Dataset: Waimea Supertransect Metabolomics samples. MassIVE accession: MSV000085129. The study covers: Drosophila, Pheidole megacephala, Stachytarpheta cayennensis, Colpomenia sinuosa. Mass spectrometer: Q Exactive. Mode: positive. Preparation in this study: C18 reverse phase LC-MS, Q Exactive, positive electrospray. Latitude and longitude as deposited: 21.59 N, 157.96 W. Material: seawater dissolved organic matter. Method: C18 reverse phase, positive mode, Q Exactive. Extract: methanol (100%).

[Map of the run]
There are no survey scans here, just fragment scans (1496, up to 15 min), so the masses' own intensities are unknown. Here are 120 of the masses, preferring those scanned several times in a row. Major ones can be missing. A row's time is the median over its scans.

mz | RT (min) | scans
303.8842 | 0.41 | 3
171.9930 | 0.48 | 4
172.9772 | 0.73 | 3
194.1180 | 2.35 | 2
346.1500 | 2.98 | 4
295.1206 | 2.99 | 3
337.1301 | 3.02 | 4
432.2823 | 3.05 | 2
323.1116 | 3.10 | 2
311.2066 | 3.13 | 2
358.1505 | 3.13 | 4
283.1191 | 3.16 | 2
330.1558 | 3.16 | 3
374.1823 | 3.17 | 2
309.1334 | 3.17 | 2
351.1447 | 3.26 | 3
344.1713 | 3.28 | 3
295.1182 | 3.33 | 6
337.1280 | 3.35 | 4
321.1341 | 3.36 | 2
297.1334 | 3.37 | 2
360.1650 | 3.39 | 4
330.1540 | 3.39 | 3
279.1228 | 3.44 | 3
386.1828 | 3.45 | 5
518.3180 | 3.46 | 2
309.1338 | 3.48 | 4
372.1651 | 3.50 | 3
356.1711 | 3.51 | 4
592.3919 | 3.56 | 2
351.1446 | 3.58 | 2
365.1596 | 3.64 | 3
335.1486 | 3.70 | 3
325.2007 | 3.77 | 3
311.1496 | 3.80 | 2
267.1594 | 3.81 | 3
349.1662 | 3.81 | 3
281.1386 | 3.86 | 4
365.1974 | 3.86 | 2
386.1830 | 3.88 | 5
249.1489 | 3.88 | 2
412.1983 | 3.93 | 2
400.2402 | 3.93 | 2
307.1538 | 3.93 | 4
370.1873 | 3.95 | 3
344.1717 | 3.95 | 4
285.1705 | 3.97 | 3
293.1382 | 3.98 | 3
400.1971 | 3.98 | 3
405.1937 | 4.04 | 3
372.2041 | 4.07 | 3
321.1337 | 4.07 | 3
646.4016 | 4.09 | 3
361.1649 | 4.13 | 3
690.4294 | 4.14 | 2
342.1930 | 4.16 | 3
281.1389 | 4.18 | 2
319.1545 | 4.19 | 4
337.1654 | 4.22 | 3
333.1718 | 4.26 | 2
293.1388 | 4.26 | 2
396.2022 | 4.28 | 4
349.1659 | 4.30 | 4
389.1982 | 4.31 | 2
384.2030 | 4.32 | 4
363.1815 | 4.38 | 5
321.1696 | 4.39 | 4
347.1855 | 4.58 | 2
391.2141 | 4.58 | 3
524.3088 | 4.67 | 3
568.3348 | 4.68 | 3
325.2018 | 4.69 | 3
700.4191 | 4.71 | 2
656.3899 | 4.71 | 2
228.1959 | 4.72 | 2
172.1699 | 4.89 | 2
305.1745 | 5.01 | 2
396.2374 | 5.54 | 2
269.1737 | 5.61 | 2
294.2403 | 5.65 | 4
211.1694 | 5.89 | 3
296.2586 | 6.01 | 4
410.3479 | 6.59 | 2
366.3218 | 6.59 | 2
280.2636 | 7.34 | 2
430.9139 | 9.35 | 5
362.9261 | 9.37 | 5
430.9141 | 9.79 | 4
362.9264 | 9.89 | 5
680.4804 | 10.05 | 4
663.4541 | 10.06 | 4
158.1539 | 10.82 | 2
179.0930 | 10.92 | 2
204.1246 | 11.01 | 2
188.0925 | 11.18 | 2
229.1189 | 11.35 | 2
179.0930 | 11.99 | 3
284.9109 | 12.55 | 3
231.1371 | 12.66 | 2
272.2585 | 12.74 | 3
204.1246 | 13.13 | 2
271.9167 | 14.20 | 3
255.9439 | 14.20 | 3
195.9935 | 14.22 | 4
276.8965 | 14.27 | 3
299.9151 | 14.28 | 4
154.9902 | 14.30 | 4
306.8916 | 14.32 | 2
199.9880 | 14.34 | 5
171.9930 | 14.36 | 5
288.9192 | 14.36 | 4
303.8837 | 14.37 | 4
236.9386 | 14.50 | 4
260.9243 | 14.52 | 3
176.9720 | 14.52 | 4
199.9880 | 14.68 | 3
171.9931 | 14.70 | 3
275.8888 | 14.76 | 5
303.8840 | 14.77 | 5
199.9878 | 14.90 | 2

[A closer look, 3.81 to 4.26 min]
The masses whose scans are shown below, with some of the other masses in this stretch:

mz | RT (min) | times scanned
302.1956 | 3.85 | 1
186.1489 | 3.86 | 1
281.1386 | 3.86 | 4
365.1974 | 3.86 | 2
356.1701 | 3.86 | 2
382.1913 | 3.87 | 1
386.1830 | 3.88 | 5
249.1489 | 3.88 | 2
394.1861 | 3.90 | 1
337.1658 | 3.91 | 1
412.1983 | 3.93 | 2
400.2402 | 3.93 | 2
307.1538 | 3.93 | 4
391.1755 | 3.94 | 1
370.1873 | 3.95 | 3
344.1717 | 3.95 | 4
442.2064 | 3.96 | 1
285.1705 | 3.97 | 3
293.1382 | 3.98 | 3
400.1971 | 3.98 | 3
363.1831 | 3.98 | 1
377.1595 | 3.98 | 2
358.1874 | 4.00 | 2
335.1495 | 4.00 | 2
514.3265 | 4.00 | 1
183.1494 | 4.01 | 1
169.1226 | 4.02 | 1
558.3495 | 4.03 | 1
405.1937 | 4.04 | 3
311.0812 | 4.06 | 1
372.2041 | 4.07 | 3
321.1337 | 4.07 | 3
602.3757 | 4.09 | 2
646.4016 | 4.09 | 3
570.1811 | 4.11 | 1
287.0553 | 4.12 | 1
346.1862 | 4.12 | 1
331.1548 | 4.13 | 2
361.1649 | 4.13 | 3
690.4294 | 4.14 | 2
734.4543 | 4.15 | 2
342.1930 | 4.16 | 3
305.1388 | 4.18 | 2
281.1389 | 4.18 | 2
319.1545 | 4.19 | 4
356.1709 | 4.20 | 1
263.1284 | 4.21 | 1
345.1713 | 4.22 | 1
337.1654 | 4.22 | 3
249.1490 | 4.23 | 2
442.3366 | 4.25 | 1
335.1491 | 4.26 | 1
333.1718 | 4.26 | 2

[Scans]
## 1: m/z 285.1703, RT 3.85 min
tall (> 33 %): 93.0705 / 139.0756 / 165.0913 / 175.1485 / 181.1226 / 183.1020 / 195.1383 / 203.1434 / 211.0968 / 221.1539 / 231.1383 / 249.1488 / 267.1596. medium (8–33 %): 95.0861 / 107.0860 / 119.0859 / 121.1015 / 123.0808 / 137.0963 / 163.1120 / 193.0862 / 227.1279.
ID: Ion C15H25O5+, likely [M+H]+ of C15H24O5; structure open.
Annotated peaks:
93.0705 C7H9+ loss of C8H16O5
95.0861 C7H11+ loss of C8H14O5
107.0860 C8H11+ loss of C7H14O5
119.0859 C9H11+ loss of C6H14O5
121.1015 C9H13+ loss of C6H12O5
123.0808 C8H11O+ loss of C7H14O4
137.0963 C9H13O+ loss of C6H12O4
139.0756 C8H11O2+ loss of C7H14O3
163.1120 C11H15O+ loss of C4H10O4
165.0913 C10H13O2+ loss of C5H12O3
175.1485 C13H19+ loss of C2H6O5
181.1226 C11H17O2+ loss of C4H8O3
183.1020 C10H15O3+ loss of C5H10O2
195.1383 C12H19O2+ loss of C3H6O3
203.1434 C14H19O+
211.0968 C11H15O4+ loss of C4H10O
221.1539 C14H21O2+ loss of CH2O2 + H2O
227.1279 C12H19O4+ loss of C3H6O
231.1383 C15H19O2+ loss of 3 H2O
249.1488 C15H21O3+ loss of 2 H2O
267.1596 C15H23O4+ loss of H2O

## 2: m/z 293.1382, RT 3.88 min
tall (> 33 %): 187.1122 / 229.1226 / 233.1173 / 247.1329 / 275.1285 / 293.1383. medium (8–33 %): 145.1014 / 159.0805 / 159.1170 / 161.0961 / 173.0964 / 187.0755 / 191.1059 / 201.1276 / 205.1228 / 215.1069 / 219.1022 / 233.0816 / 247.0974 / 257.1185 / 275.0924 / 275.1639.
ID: Ion formula C16H21O5+; adduct and structure open.
Annotated peaks:
145.1014 C11H13+ loss of C5H8O5
159.0805 C11H11O+ loss of C5H10O4
159.1170 C12H15+ loss of C4H6O5
161.0961 C11H13O+ loss of C5H8O4
173.0964 C12H13O+ loss of C4H8O4
187.0755 C12H11O2+ loss of C4H10O3
187.1122 C13H15O+ loss of C3H6O4
201.1276 C14H17O+ loss of C2H4O4
205.1228 C13H17O2+ loss of C3H4O3
215.1069 C14H15O2+ loss of C2H6O3
219.1022 C13H15O3+ loss of C3H6O2
229.1226 C15H17O2+ loss of CH2O2 + H2O
233.0816 C13H13O4+ loss of C3H8O
233.1173 C14H17O3+ loss of C2H4O2
247.0974 C14H15O4+ loss of C2H6O
247.1329 C15H19O3+ loss of CH2O2
257.1185 C16H17O3+ loss of 2 H2O
275.1285 C16H19O4+ loss of H2O
293.1383 precursor

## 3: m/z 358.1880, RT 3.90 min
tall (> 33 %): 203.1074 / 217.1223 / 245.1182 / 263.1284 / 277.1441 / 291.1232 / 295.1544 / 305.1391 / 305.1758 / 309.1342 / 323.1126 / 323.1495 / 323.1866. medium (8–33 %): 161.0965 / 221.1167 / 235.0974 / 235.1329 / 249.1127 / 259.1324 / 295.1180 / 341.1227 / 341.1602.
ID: Ion C17H28NO7+, likely [M+NH4]+ of C17H24O7; structure open.
Candidates for C17H24O7 [M+NH4]+, with the chance of each:
COC(=O)CC1C(=O)OC2OC3(C)CCC4C(C)CCC1C24OO3 (0.14)
something else (0.86)
Annotated peaks:
161.0965 C11H13O+ loss of C6H15NO6
217.1223 C14H17O2+
235.1329 C14H19O3+ loss of C3H9NO4
245.1182 C15H17O3+
249.1127 C14H17O4+
263.1284 C15H19O4+
277.1441 C16H21O4+
291.1232 C16H19O5+
295.1180 C15H19O6+
295.1544 C16H23O5+ loss of CH5NO2
305.1391 C17H21O5+ loss of 2 H2O + NH3
309.1342 C16H21O6+
323.1495 C17H23O6+ loss of H2O + NH3
341.1602 C17H25O7+ loss of NH3

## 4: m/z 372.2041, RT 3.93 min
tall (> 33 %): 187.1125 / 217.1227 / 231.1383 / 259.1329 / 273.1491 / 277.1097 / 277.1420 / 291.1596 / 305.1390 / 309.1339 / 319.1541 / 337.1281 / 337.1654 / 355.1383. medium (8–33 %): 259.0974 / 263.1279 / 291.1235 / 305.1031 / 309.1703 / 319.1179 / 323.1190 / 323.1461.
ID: Ion C18H30NO7+, likely [M+NH4]+ of C18H26O7; structure open. A better scan would help confirm this.
Annotated peaks:
187.1125 C13H15O+
231.1383 C15H19O2+
259.0974 C15H15O4+
259.1329 C16H19O3+
263.1279 C15H19O4+
273.1491 C17H21O3+
277.1097 C15H17O5+
291.1235 C16H19O5+
291.1596 C17H23O4+
305.1390 C17H21O5+
309.1339 C16H21O6+
309.1703 C17H25O5+ loss of CH5NO2
319.1541 C18H23O5+ loss of 2 H2O + NH3
337.1654 C18H25O6+ loss of H2O + NH3

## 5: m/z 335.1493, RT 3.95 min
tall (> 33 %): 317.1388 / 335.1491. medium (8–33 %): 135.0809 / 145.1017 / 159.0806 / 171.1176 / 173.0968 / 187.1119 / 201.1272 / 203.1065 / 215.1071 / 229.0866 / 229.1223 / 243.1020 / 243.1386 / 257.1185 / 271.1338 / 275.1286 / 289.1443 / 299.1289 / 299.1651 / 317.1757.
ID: Ion formula C18H23O6+; adduct and structure open.
Annotated peaks:
135.0809 C9H11O+
145.1017 C11H13+ loss of C7H10O6
159.0806 C11H11O+ loss of C7H12O5
171.1176 C13H15+ loss of C5H8O6
173.0968 C12H13O+ loss of C6H10O5
187.1119 C13H15O+ loss of C5H8O5
201.1272 C14H17O+ loss of C4H6O5
203.1065 C13H15O2+ loss of C5H8O4
215.1071 C14H15O2+ loss of C4H8O4
229.0866 C14H13O3+ loss of C4H10O3
229.1223 C15H17O2+ loss of C3H6O4
243.1020 C15H15O3+ loss of C3H8O3
243.1386 C16H19O2+ loss of C2H4O4
257.1185 C16H17O3+ loss of C2H6O3
271.1338 C17H19O3+ loss of CH2O2 + H2O
275.1286 C16H19O4+ loss of C2H4O2
289.1443 C17H21O4+ loss of CH2O2
299.1289 C18H19O4+ loss of 2 H2O
317.1388 C18H21O5+ loss of H2O
335.1491 precursor

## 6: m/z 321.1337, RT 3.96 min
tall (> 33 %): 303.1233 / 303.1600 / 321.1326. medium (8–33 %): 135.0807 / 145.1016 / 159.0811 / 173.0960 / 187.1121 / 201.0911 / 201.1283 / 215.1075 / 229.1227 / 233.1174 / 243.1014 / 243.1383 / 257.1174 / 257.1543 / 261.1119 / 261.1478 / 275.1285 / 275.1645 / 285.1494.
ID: Ion C17H21O6+, likely [M+H]+ of C17H20O6; structure open. A better scan would help confirm this.
Annotated peaks:
135.0807 C9H11O+ loss of C8H10O5
145.1016 C11H13+ loss of C6H8O6
159.0811 C11H11O+ loss of C6H10O5
173.0960 C12H13O+ loss of C5H8O5
187.1121 C13H15O+ loss of C4H6O5
201.0911 C13H13O2+ loss of C4H8O4
201.1283 C14H17O+ loss of C3H4O5
215.1075 C14H15O2+ loss of C3H6O4
229.1227 C15H17O2+ loss of C2H4O4
233.1174 C14H17O3+ loss of C3H4O3
243.1014 C15H15O3+ loss of C2H6O3
243.1383 C16H19O2+ loss of CH2O4
257.1174 C16H17O3+ loss of CH2O2 + H2O
261.1119 C15H17O4+ loss of C2H4O2
275.1285 C16H19O4+ loss of CH2O2
303.1233 C17H19O5+ loss of H2O
321.1326 precursor

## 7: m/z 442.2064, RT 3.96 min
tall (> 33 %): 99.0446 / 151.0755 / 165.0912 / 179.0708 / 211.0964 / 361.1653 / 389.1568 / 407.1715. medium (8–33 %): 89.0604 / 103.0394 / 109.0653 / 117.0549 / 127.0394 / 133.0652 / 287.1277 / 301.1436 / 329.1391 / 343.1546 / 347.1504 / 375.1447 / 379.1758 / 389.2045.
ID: Ion formula probably C21H32NO9+.
Annotated peaks:
89.0604 C4H9O2+
99.0446 C5H7O2+
103.0394 C4H7O3+
109.0653 C7H9O+
117.0549 C5H9O3+
127.0394 C6H7O3+
133.0652 C9H9O+
151.0755 C9H11O2+
165.0912 C10H13O2+
179.0708 C10H11O3+
211.0964 C11H15O4+
301.1436 C18H21O4+
329.1391 C19H21O5+
343.1546 C20H23O5+
347.1504 C19H23O6+
361.1653 C20H25O6+
375.1447 C20H23O7+
379.1758 C20H27O7+ loss of CH5NO2
389.2045 C18H31NO8+•
407.1715 C21H27O8+ loss of H2O + NH3

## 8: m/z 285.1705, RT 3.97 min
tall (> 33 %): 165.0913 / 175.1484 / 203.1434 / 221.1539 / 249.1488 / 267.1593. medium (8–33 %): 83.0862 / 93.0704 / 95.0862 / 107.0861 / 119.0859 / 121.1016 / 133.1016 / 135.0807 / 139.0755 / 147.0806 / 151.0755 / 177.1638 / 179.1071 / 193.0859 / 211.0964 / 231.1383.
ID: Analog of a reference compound (CC(C(=O)O)=C1CCC2(C)CCC(O)C(C)C2C1=O); mass difference +18.0106, +H2O. That gives C15H25O5+. Treat the relationship as a lead only.
Annotated peaks:
83.0862 C6H11+
93.0704 C7H9+ loss of C8H16O5
95.0862 C7H11+ loss of C8H14O5
107.0861 C8H11+ loss of C7H14O5
119.0859 C9H11+ loss of C6H14O5
121.1016 C9H13+ loss of C6H12O5
133.1016 C10H13+ loss of C5H12O5
139.0755 C8H11O2+ loss of C7H14O3
147.0806 C10H11O+
165.0913 C10H13O2+ loss of C5H12O3
175.1484 C13H19+ loss of C2H6O5
179.1071 C11H15O2+ loss of C4H10O3
203.1434 C14H19O+
221.1539 C14H21O2+ loss of CH2O2 + H2O
231.1383 C15H19O2+ loss of 3 H2O
249.1488 C15H21O3+ loss of 2 H2O
267.1593 C15H23O4+ loss of H2O

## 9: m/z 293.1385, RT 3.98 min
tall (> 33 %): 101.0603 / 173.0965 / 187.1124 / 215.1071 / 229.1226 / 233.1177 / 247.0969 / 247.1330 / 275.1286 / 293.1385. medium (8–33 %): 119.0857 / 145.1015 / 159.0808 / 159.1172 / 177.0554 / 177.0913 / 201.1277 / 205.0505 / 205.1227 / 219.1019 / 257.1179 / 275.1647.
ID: Ion formula C16H21O5+; adduct and structure open.
Annotated peaks:
101.0603 C5H9O2+ loss of C11H12O3
119.0857 C9H11+ loss of C7H10O5
145.1015 C11H13+ loss of C5H8O5
159.0808 C11H11O+ loss of C5H10O4
159.1172 C12H15+ loss of C4H6O5
173.0965 C12H13O+ loss of C4H8O4
177.0554 C10H9O3+ loss of C6H12O2
177.0913 C11H13O2+ loss of C5H8O3
187.1124 C13H15O+ loss of C3H6O4
201.1277 C14H17O+ loss of C2H4O4
205.0505 C11H9O4+ loss of C5H12O
205.1227 C13H17O2+ loss of C3H4O3
215.1071 C14H15O2+ loss of C2H6O3
219.1019 C13H15O3+ loss of C3H6O2
229.1226 C15H17O2+ loss of CH2O2 + H2O
233.1177 C14H17O3+ loss of C2H4O2
247.0969 C14H15O4+ loss of C2H6O
247.1330 C15H19O3+ loss of CH2O2
257.1179 C16H17O3+ loss of 2 H2O
275.1286 C16H19O4+ loss of H2O
293.1385 precursor

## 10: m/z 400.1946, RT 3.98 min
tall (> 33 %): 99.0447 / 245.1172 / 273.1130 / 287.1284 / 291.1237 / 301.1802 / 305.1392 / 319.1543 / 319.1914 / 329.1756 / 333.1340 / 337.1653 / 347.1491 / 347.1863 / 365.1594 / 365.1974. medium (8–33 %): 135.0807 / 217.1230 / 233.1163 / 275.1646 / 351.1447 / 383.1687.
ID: Ion C19H30NO8+, likely [M+NH4]+ of C19H26O8; structure open. A better scan would help confirm this.
Annotated peaks:
99.0447 C5H7O2+
135.0807 C9H11O+
217.1230 C14H17O2+ loss of C5H13NO6
273.1130 C16H17O4+
275.1646 C17H23O3+ loss of C2H7NO5
287.1284 C17H19O4+
291.1237 C16H19O5+
305.1392 C17H21O5+
319.1543 C18H23O5+
333.1340 C18H21O6+
337.1653 C18H25O6+ loss of CH5NO2
347.1491 C19H23O6+ loss of 2 H2O + NH3
351.1447 C18H23O7+
365.1594 C19H25O7+ loss of H2O + NH3

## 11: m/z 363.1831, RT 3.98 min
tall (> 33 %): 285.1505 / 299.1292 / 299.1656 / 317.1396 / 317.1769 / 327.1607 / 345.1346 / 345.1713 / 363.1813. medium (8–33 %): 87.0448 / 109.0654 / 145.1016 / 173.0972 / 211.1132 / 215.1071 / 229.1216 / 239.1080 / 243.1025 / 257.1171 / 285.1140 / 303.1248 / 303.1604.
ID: Ion C20H27O6+, likely [M+H]+ of C20H26O6; structure open.
Annotated peaks:
87.0448 C4H7O2+
109.0654 C7H9O+
145.1016 C11H13+
173.0972 C12H13O+ loss of C8H14O5
211.1132 C15H15O+ loss of C5H12O5
215.1071 C14H15O2+ loss of C6H12O4
243.1025 C15H15O3+ loss of C5H12O3
257.1171 C16H17O3+ loss of C4H10O3
285.1140 C17H17O4+
285.1505 C18H21O3+ loss of C2H6O3
299.1292 C18H19O4+
299.1656 C19H23O3+ loss of CH2O2 + H2O
303.1248 C17H19O5+ loss of C3H8O
303.1604 C18H23O4+ loss of C2H4O2
317.1396 C18H21O5+ loss of C2H6O
317.1769 C19H25O4+ loss of CH2O2
327.1607 C20H23O4+ loss of 2 H2O
345.1713 C20H25O5+ loss of H2O
363.1813 precursor

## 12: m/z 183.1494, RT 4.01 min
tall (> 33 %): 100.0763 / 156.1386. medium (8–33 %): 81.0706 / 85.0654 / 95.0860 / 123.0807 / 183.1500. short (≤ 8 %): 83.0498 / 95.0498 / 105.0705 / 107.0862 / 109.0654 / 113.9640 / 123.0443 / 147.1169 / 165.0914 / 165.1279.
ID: Ion C10H19N2O+, likely [M+H]+ of C10H18N2O; structure open.
Annotated peaks:
81.0706 C6H9+ loss of C4H10N2O
83.0498 C5H7O+ loss of C5H12N2
85.0654 C5H9O+ loss of C5H10N2
95.0498 C6H7O+ loss of C4H12N2
95.0860 C7H11+ loss of C3H8N2O
100.0763 C5H10NO+ loss of C5H9N
105.0705 C8H9+
107.0862 C8H11+ loss of C2H8N2O
109.0654 C7H9O+ loss of C3H10N2
123.0807 C8H11O+ loss of C2H8N2
156.1386 C9H18NO+ loss of HCN
183.1500 precursor

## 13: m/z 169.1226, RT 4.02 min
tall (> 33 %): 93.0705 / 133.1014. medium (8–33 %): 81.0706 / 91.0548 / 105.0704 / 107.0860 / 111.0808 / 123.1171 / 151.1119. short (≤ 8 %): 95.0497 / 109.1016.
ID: Ion C10H17O2+, likely [M+H]+ of C10H16O2; structure open.
Annotated peaks:
81.0706 C6H9+ loss of C4H8O2
91.0548 C7H7+
93.0705 C7H9+ loss of C3H8O2
95.0497 C6H7O+ loss of C4H10O
105.0704 C8H9+
107.0860 C8H11+ loss of C2H6O2
109.1016 C8H13+ loss of C2H4O2
111.0808 C7H11O+ loss of C3H6O
123.1171 C9H15+ loss of CH2O2
133.1014 C10H13+ loss of 2 H2O
151.1119 C10H15O+ loss of H2O

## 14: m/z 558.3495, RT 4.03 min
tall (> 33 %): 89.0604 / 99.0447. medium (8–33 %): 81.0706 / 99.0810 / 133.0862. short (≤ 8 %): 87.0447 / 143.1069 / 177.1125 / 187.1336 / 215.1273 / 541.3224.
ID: Ion C25H52NO12+, likely [M+NH4]+ of C25H48O12; structure open.
Annotated peaks:
81.0706 C6H9+
87.0447 C4H7O2+
89.0604 C4H9O2+
99.0447 C5H7O2+
99.0810 C6H11O+
133.0862 C6H13O3+
143.1069 C8H15O2+
177.1125 C8H17O4+
187.1336 C10H19O3+
541.3224 C25H49O12+ loss of NH3

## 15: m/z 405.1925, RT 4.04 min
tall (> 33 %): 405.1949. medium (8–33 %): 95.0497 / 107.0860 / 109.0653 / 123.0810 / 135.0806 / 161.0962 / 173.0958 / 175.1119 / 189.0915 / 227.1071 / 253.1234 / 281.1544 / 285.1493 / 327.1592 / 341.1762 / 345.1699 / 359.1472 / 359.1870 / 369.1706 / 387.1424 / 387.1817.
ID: Ion formula probably C22H29O7+.
Annotated peaks:
95.0497 C6H7O+
107.0860 C8H11+
109.0653 C7H9O+
123.0810 C8H11O+
135.0806 C9H11O+
161.0962 C11H13O+
175.1119 C12H15O+
189.0915 C12H13O2+
227.1071 C15H15O2+ loss of C7H14O5
253.1234 C17H17O2+ loss of C5H12O5
281.1544 C19H21O2+ loss of C3H8O5
285.1493 C18H21O3+ loss of C4H8O4
327.1592 C20H23O4+ loss of C2H6O3
341.1762 C21H25O4+ loss of CH2O2 + H2O
345.1699 C20H25O5+ loss of C2H4O2
359.1870 C21H27O5+ loss of CH2O2
369.1706 C22H25O5+ loss of 2 H2O
387.1817 C22H27O6+ loss of H2O
405.1949 precursor

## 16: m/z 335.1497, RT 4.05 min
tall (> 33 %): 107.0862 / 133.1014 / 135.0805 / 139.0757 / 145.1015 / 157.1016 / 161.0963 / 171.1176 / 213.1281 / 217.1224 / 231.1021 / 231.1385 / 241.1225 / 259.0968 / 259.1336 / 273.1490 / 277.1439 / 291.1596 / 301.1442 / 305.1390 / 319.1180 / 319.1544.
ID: Ion formula probably C18H23O6+.
Annotated peaks:
107.0862 C8H11+
133.1014 C10H13+
135.0805 C9H11O+
139.0757 C8H11O2+ loss of C10H12O4
145.1015 C11H13+ loss of C7H10O6
157.1016 C12H13+ loss of C6H10O6
161.0963 C11H13O+ loss of C7H10O5
171.1176 C13H15+ loss of C5H8O6
213.1281 C15H17O+ loss of C3H6O5
217.1224 C14H17O2+ loss of C4H6O4
231.1021 C14H15O3+ loss of C4H8O3
231.1385 C15H19O2+ loss of C3H4O4
241.1225 C16H17O2+ loss of C2H6O4
259.0968 C15H15O4+ loss of C3H8O2
259.1336 C16H19O3+ loss of C2H4O3
273.1490 C17H21O3+ loss of CH2O3
277.1439 C16H21O4+ loss of C2H2O2
291.1596 C17H23O4+ loss of CO2
305.1390 C17H21O5+ loss of CH2O
319.1180 C17H19O6+ loss of CH4

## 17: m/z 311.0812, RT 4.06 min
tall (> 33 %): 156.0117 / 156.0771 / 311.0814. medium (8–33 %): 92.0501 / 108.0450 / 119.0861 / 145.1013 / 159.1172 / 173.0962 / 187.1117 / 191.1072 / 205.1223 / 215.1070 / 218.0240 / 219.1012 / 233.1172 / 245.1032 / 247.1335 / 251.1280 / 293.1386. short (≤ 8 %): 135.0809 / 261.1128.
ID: [M+H]+ of C12H14N4O4S, probably Sulfadimethoxine, COc1cc(NS(=O)(=O)c2ccc(N)cc2)nc(OC)n1. Class: Benzene and substituted derivatives.
Candidates for C12H14N4O4S [M+H]+, with the chance of each:
Sulfadimethoxine, COc1cc(NS(=O)(=O)c2ccc(N)cc2)nc(OC)n1 (0.76)
sulphamoprine, COc1cc(OC)nc(NS(=O)(=O)c2ccc(N)cc2)n1 (0.10)
Sulfadoxine, COc1ncnc(NS(=O)(=O)c2ccc(N)cc2)c1OC (0.09)
something else (0.05)
Annotated peaks:
92.0501 C6H6N+ from *c1ccc(N)cc1
108.0450 C6H6NO+
119.0861 C9H11+ loss of C3H4N4O4S
135.0809 C9H11O+ loss of C3H4N4O3S
156.0117 C6H6NO2S+ from *S(=O)(=O)c1ccc(N)cc1
156.0771 C6H10N3O2+ from *Nc1cc(OC)nc(OC)n1
173.0962 C10H11N3+•
187.1117 C11H13N3+•
205.1223 C11H15N3O+•
215.1070 C12H13N3O+•
218.0240 C6H8N3O4S+ from *S(=O)(=O)Nc1cc(OC)nc(OC)n1
219.1012 C11H13N3O2+•
233.1172 C12H15N3O2+•
245.1032 C12H13N4O2+ loss of H2O2S
311.0814 precursor

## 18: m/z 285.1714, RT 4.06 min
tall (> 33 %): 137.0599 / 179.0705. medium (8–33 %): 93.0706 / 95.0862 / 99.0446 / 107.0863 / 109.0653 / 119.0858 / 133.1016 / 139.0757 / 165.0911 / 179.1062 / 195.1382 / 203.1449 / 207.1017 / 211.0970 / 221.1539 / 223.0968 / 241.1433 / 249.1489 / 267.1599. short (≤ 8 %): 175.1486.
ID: Ion formula probably C15H25O5+. A better scan would help confirm this.
Annotated peaks:
93.0706 C7H9+ loss of C8H16O5
95.0862 C7H11+ loss of C8H14O5
99.0446 C5H7O2+ loss of C10H18O3
107.0863 C8H11+ loss of C7H14O5
109.0653 C7H9O+ loss of C8H16O4
119.0858 C9H11+ loss of C6H14O5
133.1016 C10H13+ loss of C5H12O5
137.0599 C8H9O2+ loss of C7H16O3
139.0757 C8H11O2+ loss of C7H14O3
165.0911 C10H13O2+ loss of C5H12O3
175.1486 C13H19+ loss of C2H6O5
195.1382 C12H19O2+ loss of C3H6O3
203.1449 C14H19O+
207.1017 C12H15O3+
211.0970 C11H15O4+ loss of C4H10O
221.1539 C14H21O2+ loss of CH2O2 + H2O
223.0968 C12H15O4+
241.1433 C13H21O4+ loss of C2H4O
249.1489 C15H21O3+ loss of 2 H2O
267.1599 C15H23O4+ loss of H2O

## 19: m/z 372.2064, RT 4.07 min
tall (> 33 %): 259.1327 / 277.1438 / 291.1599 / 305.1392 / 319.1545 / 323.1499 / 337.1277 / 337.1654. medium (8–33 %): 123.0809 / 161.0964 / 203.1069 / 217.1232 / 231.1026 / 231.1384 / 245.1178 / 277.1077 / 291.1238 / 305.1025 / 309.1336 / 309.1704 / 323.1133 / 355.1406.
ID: Formula: undetermined. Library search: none.

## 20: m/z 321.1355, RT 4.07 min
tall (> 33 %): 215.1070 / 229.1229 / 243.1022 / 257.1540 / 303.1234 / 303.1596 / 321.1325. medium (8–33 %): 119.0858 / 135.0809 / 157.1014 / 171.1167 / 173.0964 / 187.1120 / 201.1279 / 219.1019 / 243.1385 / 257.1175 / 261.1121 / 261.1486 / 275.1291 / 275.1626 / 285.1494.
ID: Fragments with one fitting formula: 171.1167 C13H15+, 157.1014 C12H13+, 119.0858 C9H11+. Formula: undetermined. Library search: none.

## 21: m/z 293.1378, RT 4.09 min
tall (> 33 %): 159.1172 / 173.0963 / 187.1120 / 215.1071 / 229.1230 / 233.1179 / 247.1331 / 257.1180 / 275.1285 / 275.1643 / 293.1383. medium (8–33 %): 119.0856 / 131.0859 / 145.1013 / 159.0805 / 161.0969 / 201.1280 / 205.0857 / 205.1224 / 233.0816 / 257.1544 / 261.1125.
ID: Ion formula C16H21O5+; adduct and structure open.
Annotated peaks:
119.0856 C9H11+ loss of C7H10O5
131.0859 C10H11+ loss of C6H10O5
145.1013 C11H13+ loss of C5H8O5
159.0805 C11H11O+ loss of C5H10O4
159.1172 C12H15+ loss of C4H6O5
161.0969 C11H13O+ loss of C5H8O4
173.0963 C12H13O+ loss of C4H8O4
187.1120 C13H15O+ loss of C3H6O4
201.1280 C14H17O+ loss of C2H4O4
205.0857 C12H13O3+ loss of C4H8O2
205.1224 C13H17O2+ loss of C3H4O3
215.1071 C14H15O2+ loss of C2H6O3
229.1230 C15H17O2+ loss of CH2O2 + H2O
233.0816 C13H13O4+ loss of C3H8O
233.1179 C14H17O3+ loss of C2H4O2
247.1331 C15H19O3+ loss of CH2O2
257.1180 C16H17O3+ loss of 2 H2O
261.1125 C15H17O4+ loss of CH4O
275.1285 C16H19O4+ loss of H2O
293.1383 precursor

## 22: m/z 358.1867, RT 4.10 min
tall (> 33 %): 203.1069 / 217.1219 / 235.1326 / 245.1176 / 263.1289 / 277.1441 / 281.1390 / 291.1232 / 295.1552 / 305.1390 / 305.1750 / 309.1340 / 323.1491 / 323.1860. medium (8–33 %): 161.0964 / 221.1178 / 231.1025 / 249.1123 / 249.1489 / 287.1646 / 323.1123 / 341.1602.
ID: Ion C17H28NO7+, likely [M+NH4]+ of C17H24O7; structure open.
Candidates for C17H24O7 [M+NH4]+, with the chance of each:
COC(=O)CC1C(=O)OC2OC3(C)CCC4C(C)CCC1C24OO3 (0.14)
something else (0.86)
Annotated peaks:
161.0964 C11H13O+ loss of C6H15NO6
221.1178 C13H17O3+ loss of C4H11NO4
231.1025 C14H15O3+
235.1326 C14H19O3+ loss of C3H9NO4
245.1176 C15H17O3+
249.1123 C14H17O4+
249.1489 C15H21O3+ loss of C2H7NO4
263.1289 C15H19O4+
277.1441 C16H21O4+
281.1390 C15H21O5+ loss of C2H7NO2
291.1232 C16H19O5+
295.1552 C16H23O5+ loss of CH5NO2
305.1390 C17H21O5+ loss of 2 H2O + NH3
309.1340 C16H21O6+
323.1491 C17H23O6+ loss of H2O + NH3
341.1602 C17H25O7+ loss of NH3

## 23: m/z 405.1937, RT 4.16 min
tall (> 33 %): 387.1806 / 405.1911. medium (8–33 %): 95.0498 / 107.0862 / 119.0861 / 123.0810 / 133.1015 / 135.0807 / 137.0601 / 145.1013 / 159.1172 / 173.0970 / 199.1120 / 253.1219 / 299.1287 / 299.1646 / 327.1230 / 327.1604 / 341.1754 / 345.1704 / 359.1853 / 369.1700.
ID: Ion C22H29O7+, likely [M+H]+ of C22H28O7; structure open. A better scan would help confirm this.
Annotated peaks:
95.0498 C6H7O+
107.0862 C8H11+
119.0861 C9H11+
123.0810 C8H11O+
133.1015 C10H13+
135.0807 C9H11O+
137.0601 C8H9O2+
145.1013 C11H13+
159.1172 C12H15+
173.0970 C12H13O+
199.1120 C14H15O+
299.1287 C18H19O4+ loss of C4H10O3
299.1646 C19H23O3+ loss of C3H6O4
327.1230 C19H19O5+
327.1604 C20H23O4+ loss of C2H6O3
341.1754 C21H25O4+ loss of CH2O2 + H2O
345.1704 C20H25O5+ loss of C2H4O2
359.1853 C21H27O5+ loss of CH2O2
369.1700 C22H25O5+ loss of 2 H2O
387.1806 C22H27O6+ loss of H2O
405.1911 precursor

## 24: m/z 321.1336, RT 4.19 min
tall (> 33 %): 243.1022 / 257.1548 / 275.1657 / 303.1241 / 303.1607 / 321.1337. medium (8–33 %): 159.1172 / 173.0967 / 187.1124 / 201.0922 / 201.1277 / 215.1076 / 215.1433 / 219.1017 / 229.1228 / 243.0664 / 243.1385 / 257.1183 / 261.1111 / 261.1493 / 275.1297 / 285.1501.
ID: Ion C17H21O6+, likely [M+H]+ of C17H20O6; structure open.
Annotated peaks:
159.1172 C12H15+ loss of C5H6O6
173.0967 C12H13O+ loss of C5H8O5
187.1124 C13H15O+ loss of C4H6O5
201.0922 C13H13O2+ loss of C4H8O4
201.1277 C14H17O+ loss of C3H4O5
215.1076 C14H15O2+ loss of C3H6O4
215.1433 C15H19O+ loss of C2H2O5
219.1017 C13H15O3+ loss of C4H6O3
229.1228 C15H17O2+ loss of C2H4O4
243.0664 C14H11O4+
243.1022 C15H15O3+ loss of C2H6O3
243.1385 C16H19O2+ loss of CH2O4
257.1183 C16H17O3+ loss of CH2O2 + H2O
275.1297 C16H19O4+ loss of CH2O2
303.1241 C17H19O5+ loss of H2O
321.1337 precursor

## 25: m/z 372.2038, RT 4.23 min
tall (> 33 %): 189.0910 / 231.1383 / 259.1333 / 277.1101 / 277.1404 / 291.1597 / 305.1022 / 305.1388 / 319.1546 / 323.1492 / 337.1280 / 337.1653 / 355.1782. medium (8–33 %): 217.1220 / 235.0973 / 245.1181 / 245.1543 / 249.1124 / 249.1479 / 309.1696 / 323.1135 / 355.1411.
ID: Ion C18H30NO7+, likely [M+NH4]+ of C18H26O7; structure open.
Annotated peaks:
189.0910 C12H13O2+
231.1383 C15H19O2+
245.1181 C15H17O3+
245.1543 C16H21O2+
259.1333 C16H19O3+
291.1597 C17H23O4+
305.1388 C17H21O5+
309.1696 C17H25O5+ loss of CH5NO2
319.1546 C18H23O5+ loss of 2 H2O + NH3
323.1492 C17H23O6+
337.1653 C18H25O6+ loss of H2O + NH3
355.1782 C18H27O7+ loss of NH3

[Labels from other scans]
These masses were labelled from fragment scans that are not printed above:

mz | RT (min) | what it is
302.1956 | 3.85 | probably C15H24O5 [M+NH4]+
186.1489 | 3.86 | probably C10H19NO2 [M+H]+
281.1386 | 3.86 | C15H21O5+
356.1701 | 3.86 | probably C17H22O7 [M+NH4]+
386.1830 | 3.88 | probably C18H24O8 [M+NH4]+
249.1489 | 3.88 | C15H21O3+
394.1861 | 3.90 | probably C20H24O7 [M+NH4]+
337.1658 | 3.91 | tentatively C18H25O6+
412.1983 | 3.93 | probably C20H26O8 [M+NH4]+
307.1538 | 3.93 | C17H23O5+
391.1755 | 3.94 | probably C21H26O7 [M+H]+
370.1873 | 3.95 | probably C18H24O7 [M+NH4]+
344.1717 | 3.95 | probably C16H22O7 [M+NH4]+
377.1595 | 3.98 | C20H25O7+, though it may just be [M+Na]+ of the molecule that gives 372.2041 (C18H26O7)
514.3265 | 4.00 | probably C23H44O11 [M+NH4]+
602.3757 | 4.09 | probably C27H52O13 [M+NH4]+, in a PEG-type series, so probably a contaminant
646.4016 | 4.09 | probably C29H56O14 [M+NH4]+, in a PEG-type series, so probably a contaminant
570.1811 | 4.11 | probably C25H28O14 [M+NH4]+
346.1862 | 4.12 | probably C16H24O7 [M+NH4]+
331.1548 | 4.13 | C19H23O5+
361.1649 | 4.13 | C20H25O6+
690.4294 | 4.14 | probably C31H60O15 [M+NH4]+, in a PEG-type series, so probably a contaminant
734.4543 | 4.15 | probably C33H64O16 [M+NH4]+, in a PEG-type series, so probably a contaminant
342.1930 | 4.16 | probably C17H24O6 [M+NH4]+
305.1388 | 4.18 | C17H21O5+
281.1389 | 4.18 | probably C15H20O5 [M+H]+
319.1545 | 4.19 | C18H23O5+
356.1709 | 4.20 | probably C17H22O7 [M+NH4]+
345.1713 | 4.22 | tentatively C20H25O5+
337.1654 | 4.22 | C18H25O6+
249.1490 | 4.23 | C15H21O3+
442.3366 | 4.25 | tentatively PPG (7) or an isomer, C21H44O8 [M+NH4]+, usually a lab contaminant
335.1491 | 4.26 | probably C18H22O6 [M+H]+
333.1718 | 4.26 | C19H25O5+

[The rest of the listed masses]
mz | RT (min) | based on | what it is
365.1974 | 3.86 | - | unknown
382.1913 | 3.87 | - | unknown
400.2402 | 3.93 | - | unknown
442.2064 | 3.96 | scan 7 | tentatively C21H32NO9+
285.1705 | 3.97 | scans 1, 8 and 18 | probably C15H24O5 [M+H]+
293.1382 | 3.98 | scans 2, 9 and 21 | C16H21O5+
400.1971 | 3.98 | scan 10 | probably C19H26O8 [M+NH4]+
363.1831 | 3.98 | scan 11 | probably C20H26O6 [M+H]+
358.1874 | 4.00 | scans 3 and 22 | probably C17H24O7 [M+NH4]+
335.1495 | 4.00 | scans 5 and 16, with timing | probably [M+H-H2O]+ of the molecule that gives 370.1873 (C18H24O7)
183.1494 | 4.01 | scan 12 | probably C10H18N2O [M+H]+
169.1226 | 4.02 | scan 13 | probably C10H16O2 [M+H]+
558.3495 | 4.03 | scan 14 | probably C25H48O12 [M+NH4]+, in a PEG-type series, so probably a contaminant
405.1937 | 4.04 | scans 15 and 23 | probably C22H28O7 [M+H]+
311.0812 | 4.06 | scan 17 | likely Sulfadimethoxine, C12H14N4O4S [M+H]+, often an added standard
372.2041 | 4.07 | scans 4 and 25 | probably C18H26O7 [M+NH4]+
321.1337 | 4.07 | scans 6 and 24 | probably C17H20O6 [M+H]+
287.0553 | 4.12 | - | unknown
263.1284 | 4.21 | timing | probably [M+H-H2O]+ of the molecule that gives 281.1389 (C15H20O5)

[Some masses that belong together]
- At 3.95 min, 2 masses probably come from one molecule, C18H24O7: 370.1873 [M+NH4]+ and 335.1495 [M+H-H2O]+.
- At 4.18 min, 2 masses probably come from one molecule, C15H20O5: 281.1389 [M+H]+ and 263.1284 [M+H-H2O]+.